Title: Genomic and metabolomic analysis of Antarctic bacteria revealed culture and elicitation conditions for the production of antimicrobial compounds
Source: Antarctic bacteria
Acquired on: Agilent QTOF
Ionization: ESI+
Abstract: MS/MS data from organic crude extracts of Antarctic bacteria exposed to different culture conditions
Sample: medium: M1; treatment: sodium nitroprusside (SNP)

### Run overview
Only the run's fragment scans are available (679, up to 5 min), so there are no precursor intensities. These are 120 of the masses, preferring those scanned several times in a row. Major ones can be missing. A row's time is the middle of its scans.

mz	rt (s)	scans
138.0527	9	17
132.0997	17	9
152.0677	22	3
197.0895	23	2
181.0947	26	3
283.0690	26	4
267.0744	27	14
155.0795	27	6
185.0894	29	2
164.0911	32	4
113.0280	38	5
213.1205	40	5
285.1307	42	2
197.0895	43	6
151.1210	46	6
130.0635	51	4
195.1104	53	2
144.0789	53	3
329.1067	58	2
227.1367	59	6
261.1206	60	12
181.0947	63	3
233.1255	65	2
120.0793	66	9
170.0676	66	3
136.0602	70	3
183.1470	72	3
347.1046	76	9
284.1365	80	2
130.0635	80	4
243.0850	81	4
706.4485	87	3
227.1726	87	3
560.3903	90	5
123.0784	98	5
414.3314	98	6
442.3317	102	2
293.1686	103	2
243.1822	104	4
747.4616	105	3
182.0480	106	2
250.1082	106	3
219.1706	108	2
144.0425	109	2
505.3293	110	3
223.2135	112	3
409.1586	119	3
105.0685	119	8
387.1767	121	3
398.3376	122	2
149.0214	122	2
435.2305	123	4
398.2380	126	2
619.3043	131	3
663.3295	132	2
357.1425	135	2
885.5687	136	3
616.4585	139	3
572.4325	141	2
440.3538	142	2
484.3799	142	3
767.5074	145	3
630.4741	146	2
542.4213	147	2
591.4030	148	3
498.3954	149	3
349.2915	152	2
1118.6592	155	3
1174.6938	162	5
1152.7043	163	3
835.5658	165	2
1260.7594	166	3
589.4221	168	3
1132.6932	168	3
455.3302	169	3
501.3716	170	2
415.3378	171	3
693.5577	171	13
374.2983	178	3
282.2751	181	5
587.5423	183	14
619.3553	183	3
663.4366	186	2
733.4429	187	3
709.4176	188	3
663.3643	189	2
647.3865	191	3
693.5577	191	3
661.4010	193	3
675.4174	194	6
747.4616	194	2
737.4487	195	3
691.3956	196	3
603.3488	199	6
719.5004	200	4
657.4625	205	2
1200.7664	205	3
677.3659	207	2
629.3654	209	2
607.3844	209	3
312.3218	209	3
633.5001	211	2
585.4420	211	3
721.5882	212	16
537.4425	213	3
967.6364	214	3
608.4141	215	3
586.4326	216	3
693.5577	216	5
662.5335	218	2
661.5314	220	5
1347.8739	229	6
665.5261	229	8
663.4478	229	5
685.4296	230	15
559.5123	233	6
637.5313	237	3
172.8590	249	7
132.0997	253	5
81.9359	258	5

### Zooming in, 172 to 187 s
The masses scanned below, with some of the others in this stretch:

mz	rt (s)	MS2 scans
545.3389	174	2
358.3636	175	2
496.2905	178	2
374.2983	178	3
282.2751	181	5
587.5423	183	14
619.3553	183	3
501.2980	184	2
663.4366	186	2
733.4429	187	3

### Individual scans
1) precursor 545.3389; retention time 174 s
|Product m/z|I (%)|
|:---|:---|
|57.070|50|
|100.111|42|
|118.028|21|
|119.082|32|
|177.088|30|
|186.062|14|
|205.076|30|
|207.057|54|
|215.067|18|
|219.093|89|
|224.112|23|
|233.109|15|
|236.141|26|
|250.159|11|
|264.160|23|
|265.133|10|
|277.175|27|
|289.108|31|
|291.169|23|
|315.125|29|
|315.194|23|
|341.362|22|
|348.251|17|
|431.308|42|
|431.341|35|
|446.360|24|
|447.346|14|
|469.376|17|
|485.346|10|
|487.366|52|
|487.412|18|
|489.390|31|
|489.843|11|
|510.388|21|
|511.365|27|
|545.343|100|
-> Small ions: 100.111 C6H14N+, 57.070 C4H9+. No formula scored well. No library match.

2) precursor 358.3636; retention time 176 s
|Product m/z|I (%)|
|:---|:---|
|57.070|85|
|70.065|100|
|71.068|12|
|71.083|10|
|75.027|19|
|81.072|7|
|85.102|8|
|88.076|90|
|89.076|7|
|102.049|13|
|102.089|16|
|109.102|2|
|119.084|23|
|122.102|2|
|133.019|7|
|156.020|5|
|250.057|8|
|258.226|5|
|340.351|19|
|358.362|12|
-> Tentative composition C22H48NO2+. A better scan would help confirm this.
Annotated peaks:
  m/z 57.070 C4H9+
  m/z 70.065 C4H8N+
  m/z 85.102 C6H13+
  m/z 88.076 C4H10NO+

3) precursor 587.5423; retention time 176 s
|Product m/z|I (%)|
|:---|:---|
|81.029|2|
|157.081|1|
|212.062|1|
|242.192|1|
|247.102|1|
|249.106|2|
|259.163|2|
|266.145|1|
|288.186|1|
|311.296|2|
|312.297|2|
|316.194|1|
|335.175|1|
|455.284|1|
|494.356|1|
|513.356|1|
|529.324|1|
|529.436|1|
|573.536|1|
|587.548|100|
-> Tentative composition C36H72N2NaO2+. This ion alone may not settle the call.

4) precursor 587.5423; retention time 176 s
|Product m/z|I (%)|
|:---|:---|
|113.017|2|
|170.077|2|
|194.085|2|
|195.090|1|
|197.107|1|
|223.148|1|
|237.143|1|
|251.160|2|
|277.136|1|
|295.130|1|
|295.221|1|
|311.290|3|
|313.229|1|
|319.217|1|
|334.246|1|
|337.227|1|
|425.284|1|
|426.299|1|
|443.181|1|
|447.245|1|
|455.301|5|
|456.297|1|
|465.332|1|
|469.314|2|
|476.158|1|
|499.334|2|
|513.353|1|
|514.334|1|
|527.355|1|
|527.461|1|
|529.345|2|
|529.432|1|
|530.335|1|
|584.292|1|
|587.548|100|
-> Tentative composition C36H72N2NaO2+. This ion alone may not settle the call.

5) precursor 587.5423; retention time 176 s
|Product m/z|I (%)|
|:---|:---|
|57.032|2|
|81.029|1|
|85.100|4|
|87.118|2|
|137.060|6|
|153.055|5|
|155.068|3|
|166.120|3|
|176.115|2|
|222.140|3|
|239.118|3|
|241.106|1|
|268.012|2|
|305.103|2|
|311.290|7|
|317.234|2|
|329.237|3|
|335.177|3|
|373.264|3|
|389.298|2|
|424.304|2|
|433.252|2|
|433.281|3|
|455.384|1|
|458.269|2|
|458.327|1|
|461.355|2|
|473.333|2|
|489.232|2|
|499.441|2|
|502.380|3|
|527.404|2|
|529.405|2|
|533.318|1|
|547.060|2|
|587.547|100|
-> Tentative composition C36H72N2NaO2+. This ion alone may not settle the call.

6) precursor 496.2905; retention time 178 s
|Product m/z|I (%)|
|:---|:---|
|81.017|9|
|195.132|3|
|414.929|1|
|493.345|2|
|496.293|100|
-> Tentative composition C28H44NNaO3P+. This ion alone may not settle the call.

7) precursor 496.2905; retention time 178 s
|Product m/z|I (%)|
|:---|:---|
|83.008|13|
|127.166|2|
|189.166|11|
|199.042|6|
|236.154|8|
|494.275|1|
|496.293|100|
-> Tentative composition C28H44NNaO3P+. This ion alone may not settle the call.

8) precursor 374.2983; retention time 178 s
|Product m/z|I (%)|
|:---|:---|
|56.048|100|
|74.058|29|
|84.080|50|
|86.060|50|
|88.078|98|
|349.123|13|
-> Small ions: 86.060 C4H8NO+, 84.080 C5H10N+, 56.048 C3H6N+. Possible markers: 84.080 (lysine or pipecolate immonium). No formula scored well. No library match.

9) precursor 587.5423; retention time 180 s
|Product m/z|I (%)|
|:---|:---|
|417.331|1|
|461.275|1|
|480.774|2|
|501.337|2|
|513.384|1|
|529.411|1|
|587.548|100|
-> The ion is C36H72N2NaO2+. This ion alone may not settle the call.

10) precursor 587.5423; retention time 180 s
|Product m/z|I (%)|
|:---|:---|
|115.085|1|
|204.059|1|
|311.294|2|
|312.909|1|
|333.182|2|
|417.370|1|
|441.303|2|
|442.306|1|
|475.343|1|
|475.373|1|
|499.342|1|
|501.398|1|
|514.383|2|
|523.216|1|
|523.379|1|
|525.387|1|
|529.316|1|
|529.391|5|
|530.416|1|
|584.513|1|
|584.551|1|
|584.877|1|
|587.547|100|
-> Tentative composition C36H72N2NaO2+. This ion alone may not settle the call.

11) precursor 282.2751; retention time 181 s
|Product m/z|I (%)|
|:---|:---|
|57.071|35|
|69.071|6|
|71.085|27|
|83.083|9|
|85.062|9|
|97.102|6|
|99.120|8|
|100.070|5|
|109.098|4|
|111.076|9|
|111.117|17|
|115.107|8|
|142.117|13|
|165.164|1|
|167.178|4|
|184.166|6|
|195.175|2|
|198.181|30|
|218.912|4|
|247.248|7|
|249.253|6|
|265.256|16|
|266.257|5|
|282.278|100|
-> The ion is C18H36NO+. A better scan would help confirm this.

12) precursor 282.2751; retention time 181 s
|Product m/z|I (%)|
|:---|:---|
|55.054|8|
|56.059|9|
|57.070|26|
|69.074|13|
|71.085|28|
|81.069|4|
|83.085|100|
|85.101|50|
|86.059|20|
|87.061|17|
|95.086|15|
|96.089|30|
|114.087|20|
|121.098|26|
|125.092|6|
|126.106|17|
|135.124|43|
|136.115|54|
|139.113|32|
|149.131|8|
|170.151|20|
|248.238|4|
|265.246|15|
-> The ion is C18H36NO+. A better scan would help confirm this. Some main peaks are unassigned, so the spectrum may be mixed.

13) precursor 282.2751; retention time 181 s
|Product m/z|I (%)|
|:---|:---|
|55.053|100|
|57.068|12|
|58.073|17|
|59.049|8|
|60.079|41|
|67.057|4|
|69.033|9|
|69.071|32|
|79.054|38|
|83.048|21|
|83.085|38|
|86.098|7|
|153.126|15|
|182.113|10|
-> Tentative composition C18H36NO+. A better scan would help confirm this.
Annotated peaks:
  m/z 55.053 C4H7+
  m/z 59.049 C3H7O+
  m/z 60.079 C3H10N+
  m/z 69.033 C4H5O+
  m/z 79.054 C6H7+
  m/z 83.048 C5H7O+
  m/z 83.085 C6H11+
  m/z 86.098 C5H12N+
  m/z 153.126 C10H17O+

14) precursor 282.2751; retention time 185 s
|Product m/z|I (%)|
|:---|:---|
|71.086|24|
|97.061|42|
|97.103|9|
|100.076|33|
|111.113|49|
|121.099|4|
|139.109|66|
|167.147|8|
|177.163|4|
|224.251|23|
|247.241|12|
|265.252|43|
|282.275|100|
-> Tentative composition C18H36NO+. A better scan would help confirm this.

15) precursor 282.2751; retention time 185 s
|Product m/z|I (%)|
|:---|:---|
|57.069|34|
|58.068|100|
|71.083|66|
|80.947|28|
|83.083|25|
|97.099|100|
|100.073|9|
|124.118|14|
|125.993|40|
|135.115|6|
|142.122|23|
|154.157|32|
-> The ion is C18H36NO+. A better scan would help confirm this. Some main peaks are unassigned, so the spectrum may be mixed.

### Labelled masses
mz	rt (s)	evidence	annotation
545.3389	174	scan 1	not assigned
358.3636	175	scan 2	tentatively C22H48NO2+
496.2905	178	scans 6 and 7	tentatively C28H44NNaO3P+
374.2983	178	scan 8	not assigned
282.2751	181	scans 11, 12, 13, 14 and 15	probably C18H36NO+
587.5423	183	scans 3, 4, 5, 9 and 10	tentatively C36H72N2NaO2+
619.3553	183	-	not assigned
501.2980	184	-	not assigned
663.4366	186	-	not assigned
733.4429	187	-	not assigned